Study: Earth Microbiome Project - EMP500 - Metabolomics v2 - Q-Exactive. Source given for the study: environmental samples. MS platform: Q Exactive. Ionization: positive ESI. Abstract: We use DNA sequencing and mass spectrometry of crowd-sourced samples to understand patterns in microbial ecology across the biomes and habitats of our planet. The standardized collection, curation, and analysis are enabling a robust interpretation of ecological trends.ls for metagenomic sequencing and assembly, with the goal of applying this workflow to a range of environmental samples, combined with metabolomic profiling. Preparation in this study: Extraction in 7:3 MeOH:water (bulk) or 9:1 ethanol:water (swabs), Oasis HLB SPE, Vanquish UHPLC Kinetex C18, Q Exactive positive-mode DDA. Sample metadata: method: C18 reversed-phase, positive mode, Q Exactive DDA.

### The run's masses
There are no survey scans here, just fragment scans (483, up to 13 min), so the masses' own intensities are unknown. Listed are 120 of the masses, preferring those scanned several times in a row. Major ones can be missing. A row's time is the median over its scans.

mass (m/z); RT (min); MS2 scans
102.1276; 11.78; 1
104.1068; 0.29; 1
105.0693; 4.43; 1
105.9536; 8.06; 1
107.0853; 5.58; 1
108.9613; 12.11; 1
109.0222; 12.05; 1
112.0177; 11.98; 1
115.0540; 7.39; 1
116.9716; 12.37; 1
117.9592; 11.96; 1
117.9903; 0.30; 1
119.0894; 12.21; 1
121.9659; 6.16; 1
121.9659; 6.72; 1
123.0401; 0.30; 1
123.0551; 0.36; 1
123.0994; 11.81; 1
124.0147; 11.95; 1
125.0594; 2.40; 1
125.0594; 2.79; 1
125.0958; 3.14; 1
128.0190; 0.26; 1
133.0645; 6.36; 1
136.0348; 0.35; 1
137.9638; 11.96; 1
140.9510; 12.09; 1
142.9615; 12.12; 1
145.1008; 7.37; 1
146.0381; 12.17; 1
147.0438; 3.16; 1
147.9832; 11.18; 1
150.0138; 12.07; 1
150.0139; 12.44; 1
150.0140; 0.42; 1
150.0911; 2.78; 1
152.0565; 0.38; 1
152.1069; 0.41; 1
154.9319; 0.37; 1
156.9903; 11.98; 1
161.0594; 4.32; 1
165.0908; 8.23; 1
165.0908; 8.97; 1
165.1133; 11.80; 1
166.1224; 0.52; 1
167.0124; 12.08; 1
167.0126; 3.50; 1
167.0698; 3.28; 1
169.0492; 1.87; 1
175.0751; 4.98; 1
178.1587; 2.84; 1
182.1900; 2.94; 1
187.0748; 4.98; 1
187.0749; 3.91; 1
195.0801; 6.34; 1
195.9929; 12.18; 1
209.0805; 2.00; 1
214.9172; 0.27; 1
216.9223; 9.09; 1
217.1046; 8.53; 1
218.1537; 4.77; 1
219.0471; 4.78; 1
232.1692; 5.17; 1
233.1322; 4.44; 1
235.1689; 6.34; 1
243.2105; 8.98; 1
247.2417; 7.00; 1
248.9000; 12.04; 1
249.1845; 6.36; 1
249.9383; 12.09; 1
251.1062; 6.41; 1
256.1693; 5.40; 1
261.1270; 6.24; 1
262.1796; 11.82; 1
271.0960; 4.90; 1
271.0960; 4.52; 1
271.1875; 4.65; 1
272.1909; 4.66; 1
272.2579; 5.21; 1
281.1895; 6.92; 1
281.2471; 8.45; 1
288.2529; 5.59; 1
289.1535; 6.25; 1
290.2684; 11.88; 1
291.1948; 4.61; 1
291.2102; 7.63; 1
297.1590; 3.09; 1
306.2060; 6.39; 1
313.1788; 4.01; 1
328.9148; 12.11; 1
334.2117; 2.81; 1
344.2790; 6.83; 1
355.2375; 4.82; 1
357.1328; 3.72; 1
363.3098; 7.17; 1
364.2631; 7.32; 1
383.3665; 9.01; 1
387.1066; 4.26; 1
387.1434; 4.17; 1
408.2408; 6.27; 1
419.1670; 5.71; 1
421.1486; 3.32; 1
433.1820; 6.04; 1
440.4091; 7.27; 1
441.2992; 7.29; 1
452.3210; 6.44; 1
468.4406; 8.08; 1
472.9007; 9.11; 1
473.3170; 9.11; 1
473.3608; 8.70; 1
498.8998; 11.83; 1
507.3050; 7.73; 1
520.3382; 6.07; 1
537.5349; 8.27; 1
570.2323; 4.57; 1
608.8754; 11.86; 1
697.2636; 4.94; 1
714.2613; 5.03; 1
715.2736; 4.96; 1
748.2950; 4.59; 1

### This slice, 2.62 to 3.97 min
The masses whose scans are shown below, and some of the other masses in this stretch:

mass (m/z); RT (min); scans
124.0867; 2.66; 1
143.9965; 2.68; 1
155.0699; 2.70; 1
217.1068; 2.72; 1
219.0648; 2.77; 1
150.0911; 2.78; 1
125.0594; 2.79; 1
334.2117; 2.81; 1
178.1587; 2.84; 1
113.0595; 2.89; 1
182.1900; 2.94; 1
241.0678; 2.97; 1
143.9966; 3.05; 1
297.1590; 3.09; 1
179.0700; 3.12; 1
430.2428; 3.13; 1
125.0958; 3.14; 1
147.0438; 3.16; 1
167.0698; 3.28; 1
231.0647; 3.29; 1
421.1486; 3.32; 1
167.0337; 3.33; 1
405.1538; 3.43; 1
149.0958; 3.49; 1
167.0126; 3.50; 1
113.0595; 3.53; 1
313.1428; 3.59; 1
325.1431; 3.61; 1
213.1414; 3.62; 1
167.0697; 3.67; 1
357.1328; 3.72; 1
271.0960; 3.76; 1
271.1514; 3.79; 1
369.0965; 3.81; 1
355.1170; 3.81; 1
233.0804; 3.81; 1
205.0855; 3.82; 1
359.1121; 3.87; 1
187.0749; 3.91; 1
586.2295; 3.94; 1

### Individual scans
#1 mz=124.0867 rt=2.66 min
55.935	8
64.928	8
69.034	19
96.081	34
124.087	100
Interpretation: Likely formula C6H9N3 ([M+H]+, ion C6H10N3+).

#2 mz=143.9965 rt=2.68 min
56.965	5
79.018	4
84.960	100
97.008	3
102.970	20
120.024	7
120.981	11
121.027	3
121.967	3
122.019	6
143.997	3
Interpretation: Likely inorganic or metal-containing ion.

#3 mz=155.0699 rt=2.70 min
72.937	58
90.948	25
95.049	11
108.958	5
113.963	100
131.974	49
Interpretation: The ion is C8H11O3+. May be an in-source fragment. Much of the strong signal is not assigned to this ion.

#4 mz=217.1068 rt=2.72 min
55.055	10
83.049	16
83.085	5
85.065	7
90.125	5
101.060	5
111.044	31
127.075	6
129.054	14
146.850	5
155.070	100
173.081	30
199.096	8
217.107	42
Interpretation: [M+H]+ of C10H16O5; best candidate, uncertain: Lactone G (AA-DEG), O=C1CCCCC(=O)OCCOCCO1.
Candidates for C10H16O5 [M+H]+, with the chance of each:
- 0.61 Lactone G (AA-DEG), O=C1CCCCC(=O)OCCOCCO1
- 0.39 not listed
Peak assignments:
- 55.055 C4H7+
- 83.049 C5H7O+
- 83.085 C6H11+
- 85.065 C5H9O+
- 101.060 C5H9O2+
- 111.044 C6H7O2+
- 127.075 C7H11O2+ loss of C3H6O3
- 129.054 C6H9O3+ loss of C4H8O2
- 155.070 C8H11O3+ loss of C2H6O2
- 173.081 C8H13O4+ loss of C2H4O
- 199.096 C10H15O4+ loss of H2O
- 217.107 C10H17O5+ (precursor)

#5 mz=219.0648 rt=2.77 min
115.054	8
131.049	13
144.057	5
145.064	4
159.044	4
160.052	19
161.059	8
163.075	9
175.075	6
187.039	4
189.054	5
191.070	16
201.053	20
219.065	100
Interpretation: The ion is C12H11O4+.
Peak assignments:
- 115.054 C9H7+
- 131.049 C9H7O+ loss of C3H4O3
- 144.057 C10H8O+•
- 145.064 C10H9O+ loss of C2H2O3
- 159.044 C10H7O2+ loss of C2H4O2
- 160.052 C10H8O2+•
- 161.059 C10H9O2+ loss of C2H2O2
- 163.075 C10H11O2+ loss of C2O2
- 175.075 C11H11O2+ loss of CO2
- 187.039 C11H7O3+ loss of CH4O
- 189.054 C11H9O3+ loss of CH2O
- 191.070 C11H11O3+ loss of CO
- 219.065 C12H11O4+ (precursor)

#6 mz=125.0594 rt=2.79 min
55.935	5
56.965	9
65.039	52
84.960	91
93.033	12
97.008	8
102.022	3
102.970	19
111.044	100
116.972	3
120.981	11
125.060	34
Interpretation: Likely formula C7H8O2 ([M+H]+, ion C7H9O2+). This scan alone may not settle the call.
Peak assignments:
- 65.039 C5H5+ loss of C2H4O2
- 93.033 C6H5O+ loss of CH4O
- 111.044 C6H7O2+ loss of CH2
- 125.060 C7H9O2+ (precursor)

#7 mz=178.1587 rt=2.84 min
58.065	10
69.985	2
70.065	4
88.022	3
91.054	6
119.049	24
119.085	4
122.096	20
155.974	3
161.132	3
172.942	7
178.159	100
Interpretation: Likely formula C12H19N ([M+H]+, ion C12H20N+).
Peak assignments:
- 58.065 C3H8N+
- 70.065 C4H8N+
- 91.054 C7H7+ loss of C5H13N
- 119.085 C9H11+ loss of C3H9N
- 122.096 C8H12N+ loss of C4H8
- 161.132 C12H17+ loss of NH3
- 178.159 C12H20N+ (precursor)

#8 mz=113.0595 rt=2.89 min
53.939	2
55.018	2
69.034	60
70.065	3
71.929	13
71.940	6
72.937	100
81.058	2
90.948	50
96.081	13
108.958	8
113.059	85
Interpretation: The ion is C6H9O2+. This scan alone may not settle the call. Much of the strong signal is not assigned to this ion.

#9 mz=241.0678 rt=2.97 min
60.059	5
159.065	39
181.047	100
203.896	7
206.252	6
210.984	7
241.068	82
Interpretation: [M+Na]+ of C9H14O6; best candidate, uncertain: triacetin, CC(=O)OCC(COC(C)=O)OC(C)=O.
Candidates for C9H14O6 [M+Na]+, with the chance of each:
- 0.56 triacetin, CC(=O)OCC(COC(C)=O)OC(C)=O
- 0.05 dimethyl 3-acetyloxypentanedioate, COC(=O)CC(CC(=O)OC)OC(C)=O
- 0.39 not listed
Peak assignments:
- 159.065 C7H11O4+ loss of C2H3NaO2
- 181.047 C7H10NaO4+ loss of C2H4O2
- 241.068 C9H14NaO6+ (precursor)

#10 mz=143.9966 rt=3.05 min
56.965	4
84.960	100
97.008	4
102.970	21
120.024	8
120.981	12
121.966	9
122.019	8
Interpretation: Likely inorganic or metal-containing ion.

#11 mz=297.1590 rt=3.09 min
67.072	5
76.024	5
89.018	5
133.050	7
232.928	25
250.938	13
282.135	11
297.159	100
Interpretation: Tentative composition C18H21N2O2+. This scan alone may not settle the call.

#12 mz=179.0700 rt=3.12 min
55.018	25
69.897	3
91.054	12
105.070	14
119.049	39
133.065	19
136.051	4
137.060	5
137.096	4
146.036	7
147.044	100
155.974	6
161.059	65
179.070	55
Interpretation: C10H10O3, seen as [M+H]+. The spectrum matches Coniferyl aldehyde, COc1cc(C=CC=O)ccc1O (MSI level 2). Class: Benzenoids > Phenols.
Peak assignments:
- 55.018 C3H3O+
- 91.054 C7H7+ benzyl/tropylium
- 105.070 C8H9+ loss of C2H2O3
- 119.049 C8H7O+ loss of C2H4O2
- 133.065 C9H9O+ loss of CH2O2
- 137.060 C8H9O2+ loss of C2H2O
- 147.044 C9H7O2+ coumaroyl acylium
- 161.059 C10H9O2+ loss of H2O
- 179.070 C10H11O3+ (precursor)

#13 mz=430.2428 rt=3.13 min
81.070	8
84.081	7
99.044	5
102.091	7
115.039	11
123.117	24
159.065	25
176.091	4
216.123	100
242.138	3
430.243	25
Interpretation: The ion is C21H36NO8+. Class: Carboxylic acids and derivatives.
Peak assignments:
- 81.070 C6H9+
- 84.081 C5H10N+
- 99.044 C5H7O2+
- 102.091 C5H12NO+
- 115.039 C5H7O3+
- 123.117 C9H15+
- 159.065 C7H11O4+
- 216.123 C10H18NO4+
- 430.243 C21H36NO8+ (precursor)

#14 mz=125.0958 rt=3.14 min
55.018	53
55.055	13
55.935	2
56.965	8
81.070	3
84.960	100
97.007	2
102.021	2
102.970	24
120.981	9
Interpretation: The ion is C8H13O+. Much of the strong signal is not assigned to this ion.

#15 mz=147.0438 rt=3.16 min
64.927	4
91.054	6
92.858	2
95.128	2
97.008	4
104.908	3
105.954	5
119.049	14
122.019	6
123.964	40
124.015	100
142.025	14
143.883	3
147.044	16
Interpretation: The ion is C9H7O2+. May be an in-source fragment. Much of the strong signal is not assigned to this ion.

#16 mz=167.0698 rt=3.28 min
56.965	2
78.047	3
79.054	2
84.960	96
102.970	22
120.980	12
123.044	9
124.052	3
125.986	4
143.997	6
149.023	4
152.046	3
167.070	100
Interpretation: The ion is C9H11O3+. This scan alone may not settle the call. Much of the strong signal is not assigned to this ion.

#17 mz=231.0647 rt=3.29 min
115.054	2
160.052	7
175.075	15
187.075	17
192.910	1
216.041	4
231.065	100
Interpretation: Likely formula C13H10O4 ([M+H]+, ion C13H11O4+). Class: Coumarins and derivatives.
Candidates for C13H10O4 [M+H]+, with the chance of each:
- 0.10 7-methoxy-3-methylfuro[3,2-c]chromen-4-one, COc1ccc2c(c1)oc(=O)c1c(C)coc12
- 0.05 4-methoxy-3-methylfuro[3,2-g]chromen-7-one, COc1c2ccc(=O)oc2cc2occ(C)c12
- 0.03 COc1cc2c(C)cc(=O)oc2c2ccoc12 (in silico)
- 0.82 not listed
Peak assignments:
- 115.054 C9H7+
- 160.052 C10H8O2+•
- 175.075 C11H11O2+ loss of C2O2
- 187.075 C12H11O2+ loss of CO2
- 216.041 C12H8O4+•
- 231.065 C13H11O4+ (precursor)

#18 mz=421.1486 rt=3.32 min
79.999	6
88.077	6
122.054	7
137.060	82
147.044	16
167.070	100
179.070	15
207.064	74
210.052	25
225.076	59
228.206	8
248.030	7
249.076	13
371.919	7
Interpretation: The ion is C21H25O9+.
Peak assignments:
- 137.060 C8H9O2+
- 147.044 C9H7O2+
- 167.070 C9H11O3+
- 179.070 C10H11O3+
- 207.064 C11H11O4+
- 210.052 C10H10O5+•
- 225.076 C11H13O5+
- 249.076 C13H13O5+

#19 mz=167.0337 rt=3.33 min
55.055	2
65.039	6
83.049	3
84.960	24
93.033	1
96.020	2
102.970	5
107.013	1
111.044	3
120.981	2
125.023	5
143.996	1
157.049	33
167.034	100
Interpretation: The ion is C8H7O4+.

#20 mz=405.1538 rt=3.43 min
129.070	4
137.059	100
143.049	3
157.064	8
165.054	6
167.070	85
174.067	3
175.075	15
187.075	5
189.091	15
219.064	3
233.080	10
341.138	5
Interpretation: Likely formula C21H24O8 ([M+H]+, ion C21H25O8+). Class: Furanoid lignans.
Peak assignments:
- 129.070 C10H9+
- 137.059 C8H9O2+
- 157.064 C11H9O+
- 165.054 C9H9O3+
- 167.070 C9H11O3+
- 175.075 C11H11O2+
- 187.075 C12H11O2+
- 189.091 C12H13O2+
- 233.080 C13H13O4+
- 341.138 C20H21O5+ loss of CH2O2 + H2O

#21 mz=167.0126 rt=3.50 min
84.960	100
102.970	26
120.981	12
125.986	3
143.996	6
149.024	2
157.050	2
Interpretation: Likely inorganic or metal-containing ion.

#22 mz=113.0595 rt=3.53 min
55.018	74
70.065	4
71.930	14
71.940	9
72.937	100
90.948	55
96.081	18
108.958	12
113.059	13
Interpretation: The ion is C6H9O2+. This scan alone may not settle the call. Much of the strong signal is not assigned to this ion.

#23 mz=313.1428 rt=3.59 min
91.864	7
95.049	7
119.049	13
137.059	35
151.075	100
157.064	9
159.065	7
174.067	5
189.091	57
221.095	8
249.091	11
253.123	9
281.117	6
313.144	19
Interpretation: The ion is C19H21O4+.
Peak assignments:
- 95.049 C6H7O+
- 119.049 C8H7O+
- 137.059 C8H9O2+
- 151.075 C9H11O2+
- 157.064 C11H9O+
- 159.065 C7H11O4+
- 189.091 C12H13O2+
- 221.095 C16H13O+ loss of C3H8O3
- 249.091 C17H13O2+
- 253.123 C17H17O2+ loss of C2H4O2
- 281.117 C18H17O3+ loss of CH4O
- 313.144 C19H21O4+ (precursor)

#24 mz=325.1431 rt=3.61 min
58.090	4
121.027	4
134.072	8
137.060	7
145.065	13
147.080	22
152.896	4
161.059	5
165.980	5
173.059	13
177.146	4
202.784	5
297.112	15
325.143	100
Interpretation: The ion is C20H21O4+.
Peak assignments:
- 134.072 C9H10O+•
- 137.060 C8H9O2+
- 145.065 C10H9O+
- 147.080 C10H11O+
- 161.059 C10H9O2+
- 173.059 C11H9O2+
- 297.112 C18H17O4+ loss of C2H4
- 325.143 C20H21O4+ (precursor)

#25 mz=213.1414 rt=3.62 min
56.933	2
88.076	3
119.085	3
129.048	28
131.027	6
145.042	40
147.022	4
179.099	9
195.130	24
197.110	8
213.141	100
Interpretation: Precursor loses H2O to 195.130.

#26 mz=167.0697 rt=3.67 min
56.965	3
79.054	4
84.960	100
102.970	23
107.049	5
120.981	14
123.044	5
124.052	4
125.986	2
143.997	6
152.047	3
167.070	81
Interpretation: The ion is C9H11O3+. This scan alone may not settle the call. Much of the strong signal is not assigned to this ion.

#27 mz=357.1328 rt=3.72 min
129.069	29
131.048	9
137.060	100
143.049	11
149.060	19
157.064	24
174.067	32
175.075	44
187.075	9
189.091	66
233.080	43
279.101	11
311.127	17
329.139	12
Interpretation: The ion is C20H21O6+.
Peak assignments:
- 129.069 C10H9+
- 131.048 C9H7O+
- 137.060 C8H9O2+
- 143.049 C10H7O+
- 149.060 C9H9O2+
- 157.064 C11H9O+
- 174.067 C11H10O2+•
- 175.075 C11H11O2+
- 187.075 C12H11O2+
- 189.091 C12H13O2+
- 233.080 C13H13O4+
- 279.101 C18H15O3+ loss of C2H6O3
- 311.127 C19H19O4+ loss of CH2O2
- 329.139 C19H21O5+ loss of CO

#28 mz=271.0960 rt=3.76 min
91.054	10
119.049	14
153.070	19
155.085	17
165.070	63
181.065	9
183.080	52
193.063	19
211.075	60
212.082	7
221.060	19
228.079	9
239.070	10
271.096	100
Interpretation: [M+H]+ of C16H14O4; a weak lead is COc1cc(C=Cc2ccc(O)c(C=O)c2)ccc1O or something close to it. Class: Stilbenes.
Candidates for C16H14O4 [M+H]+, with the chance of each:
- 0.12 COc1cc(C=Cc2ccc(O)c(C=O)c2)ccc1O
- 0.05 COc1cc(C=Cc2ccc(O)cc2)cc(C=O)c1O (in silico)
- 0.83 not listed
Peak assignments:
- 91.054 C7H7+
- 119.049 C8H7O+
- 153.070 C12H9+
- 155.085 C12H11+
- 165.070 C13H9+
- 181.065 C13H9O+ loss of C3H6O3
- 183.080 C13H11O+ loss of C3H4O3
- 211.075 C14H11O2+ loss of C2H4O2
- 212.082 C14H12O2+•
- 221.060 C15H9O2+
- 228.079 C14H12O3+•
- 239.070 C15H11O3+ loss of CH4O
- 271.096 C16H15O4+ (precursor)

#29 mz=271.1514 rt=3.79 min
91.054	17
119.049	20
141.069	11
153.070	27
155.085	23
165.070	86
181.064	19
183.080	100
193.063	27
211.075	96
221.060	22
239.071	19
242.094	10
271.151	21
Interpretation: By mass alone: 155.085 C12H11+, 141.069 C11H9+, 91.054 C7H7+. Possible markers: 91.054 (benzyl or tropylium).

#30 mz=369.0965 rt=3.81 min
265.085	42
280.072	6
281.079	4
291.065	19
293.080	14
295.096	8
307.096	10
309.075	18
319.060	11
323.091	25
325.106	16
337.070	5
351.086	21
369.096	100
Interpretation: Likely formula C20H16O7 ([M+H]+, ion C20H17O7+).
Peak assignments:
- 265.085 C17H13O3+
- 280.072 C17H12O4+•
- 291.065 C18H11O4+ loss of C2H6O3
- 293.080 C18H13O4+ loss of C2H4O3
- 295.096 C18H15O4+ loss of C2H2O3
- 307.096 C19H15O4+ loss of CH2O3
- 309.075 C18H13O5+ loss of C2H4O2
- 319.060 C19H11O5+
- 323.091 C19H15O5+ loss of CH2O2
- 325.106 C19H17O5+ loss of CO2
- 337.070 C19H13O6+ loss of CH4O
- 351.086 C20H15O6+ loss of H2O
- 369.096 C20H17O7+ (precursor)

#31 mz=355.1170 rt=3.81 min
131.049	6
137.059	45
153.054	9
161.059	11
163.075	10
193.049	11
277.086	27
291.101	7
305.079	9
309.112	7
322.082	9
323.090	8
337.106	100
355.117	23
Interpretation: The ion is C20H19O6+.
Peak assignments:
- 131.049 C9H7O+
- 137.059 C8H9O2+
- 153.054 C8H9O3+
- 161.059 C10H9O2+
- 163.075 C10H11O2+
- 193.049 C10H9O4+
- 277.086 C18H13O3+ loss of C2H6O3
- 291.101 C19H15O3+ loss of CH2O2 + H2O
- 309.112 C19H17O4+ loss of CH2O2
- 323.090 C19H15O5+ loss of CH4O
- 337.106 C20H17O5+ loss of H2O
- 355.117 C20H19O6+ (precursor)

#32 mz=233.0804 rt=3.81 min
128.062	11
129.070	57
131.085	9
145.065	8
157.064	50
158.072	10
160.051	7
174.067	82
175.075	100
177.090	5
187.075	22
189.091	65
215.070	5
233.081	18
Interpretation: The ion is C13H13O4+.
Peak assignments:
- 128.062 C10H8+•
- 129.070 C10H9+
- 131.085 C10H11+
- 145.065 C10H9O+ loss of C3H4O3
- 157.064 C11H9O+ loss of C2H4O3
- 174.067 C11H10O2+•
- 175.075 C11H11O2+ loss of C2H2O2
- 177.090 C11H13O2+ loss of C2O2
- 187.075 C12H11O2+ loss of CH2O2
- 189.091 C12H13O2+ loss of CO2
- 215.070 C13H11O3+ loss of H2O
- 233.081 C13H13O4+ (precursor)

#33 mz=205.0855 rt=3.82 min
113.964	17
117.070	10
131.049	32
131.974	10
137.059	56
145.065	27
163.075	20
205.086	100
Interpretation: The ion is C12H13O3+.
Peak assignments:
- 117.070 C9H9+ loss of C3H4O3
- 131.049 C9H7O+ loss of C3H6O2
- 137.059 C8H9O2+ loss of C4H4O
- 145.065 C10H9O+ loss of C2H4O2
- 163.075 C10H11O2+ loss of C2H2O
- 205.086 C12H13O3+ (precursor)

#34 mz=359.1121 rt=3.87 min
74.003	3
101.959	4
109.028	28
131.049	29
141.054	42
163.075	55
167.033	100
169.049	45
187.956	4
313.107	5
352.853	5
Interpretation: The ion is C19H19O7+.
Peak assignments:
- 109.028 C6H5O2+
- 131.049 C9H7O+
- 141.054 C7H9O3+
- 163.075 C10H11O2+
- 167.033 C8H7O4+
- 169.049 C8H9O4+
- 313.107 C18H17O5+ loss of CH2O2

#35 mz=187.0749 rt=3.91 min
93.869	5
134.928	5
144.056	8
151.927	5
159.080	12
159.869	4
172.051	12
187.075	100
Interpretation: Likely formula C12H10O2 ([M+H]+, ion C12H11O2+).
Peak assignments:
- 144.056 C10H8O+•
- 159.080 C11H11O+ loss of CO
- 172.051 C11H8O2+•
- 187.075 C12H11O2+ (precursor)

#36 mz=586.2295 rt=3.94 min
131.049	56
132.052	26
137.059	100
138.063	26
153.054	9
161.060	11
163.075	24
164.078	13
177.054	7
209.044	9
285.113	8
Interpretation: By mass alone: 153.054 C8H9O3+, 137.059 C8H9O2+.

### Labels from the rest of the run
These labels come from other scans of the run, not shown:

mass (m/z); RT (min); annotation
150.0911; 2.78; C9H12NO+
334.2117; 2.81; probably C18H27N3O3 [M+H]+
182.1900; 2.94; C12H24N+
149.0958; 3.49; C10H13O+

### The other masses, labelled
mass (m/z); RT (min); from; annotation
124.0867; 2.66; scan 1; probably C6H9N3 [M+H]+
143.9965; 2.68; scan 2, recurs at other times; probably an inorganic or metal-containing ion (perhaps background, or a peak's tail)
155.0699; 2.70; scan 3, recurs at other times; probably C8H11O3+ (the spectrum may be mixed) (perhaps background, or a peak's tail)
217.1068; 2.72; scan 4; tentatively Lactone G (AA-DEG), C10H16O5 [M+H]+, usually a lab contaminant
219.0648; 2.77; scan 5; C12H11O4+
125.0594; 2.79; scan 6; probably C7H8O2 [M+H]+
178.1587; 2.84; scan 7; probably C12H19N [M+H]+
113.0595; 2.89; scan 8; probably C6H9O2+ (the spectrum may be mixed)
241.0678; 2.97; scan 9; tentatively triacetin, C9H14O6 [M+Na]+
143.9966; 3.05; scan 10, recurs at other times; probably an inorganic or metal-containing ion (perhaps background, or a peak's tail)
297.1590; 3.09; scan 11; tentatively C18H21N2O2+
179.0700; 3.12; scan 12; putatively Coniferyl aldehyde, C10H10O3 [M+H]+
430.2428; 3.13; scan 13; C21H36NO8+
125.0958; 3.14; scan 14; probably C8H13O+ (the spectrum may be mixed)
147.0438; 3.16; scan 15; probably C9H7O2+ (the spectrum may be mixed)
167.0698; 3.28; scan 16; probably C9H11O3+ (the spectrum may be mixed)
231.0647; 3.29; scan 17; probably C13H10O4 [M+H]+
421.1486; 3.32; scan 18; C21H25O9+
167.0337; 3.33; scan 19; probably C8H7O4+
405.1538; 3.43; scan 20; probably C21H24O8 [M+H]+
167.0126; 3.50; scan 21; probably an inorganic or metal-containing ion
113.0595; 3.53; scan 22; probably C6H9O2+ (the spectrum may be mixed)
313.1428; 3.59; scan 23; C19H21O4+
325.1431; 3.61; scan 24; C20H21O4+
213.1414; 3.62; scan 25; unlabelled
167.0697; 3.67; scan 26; probably C9H11O3+ (the spectrum may be mixed)
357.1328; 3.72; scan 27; C20H21O6+
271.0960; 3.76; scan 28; tentatively COc1cc(C=Cc2ccc(O)c(C=O)c2)ccc1O or an isomer, C16H14O4 [M+H]+
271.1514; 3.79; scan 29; unlabelled
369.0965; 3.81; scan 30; probably C20H16O7 [M+H]+
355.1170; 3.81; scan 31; C20H19O6+
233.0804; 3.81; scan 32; C13H13O4+
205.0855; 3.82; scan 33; C12H13O3+
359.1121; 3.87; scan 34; C19H19O7+
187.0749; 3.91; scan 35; probably C12H10O2 [M+H]+
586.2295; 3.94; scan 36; unlabelled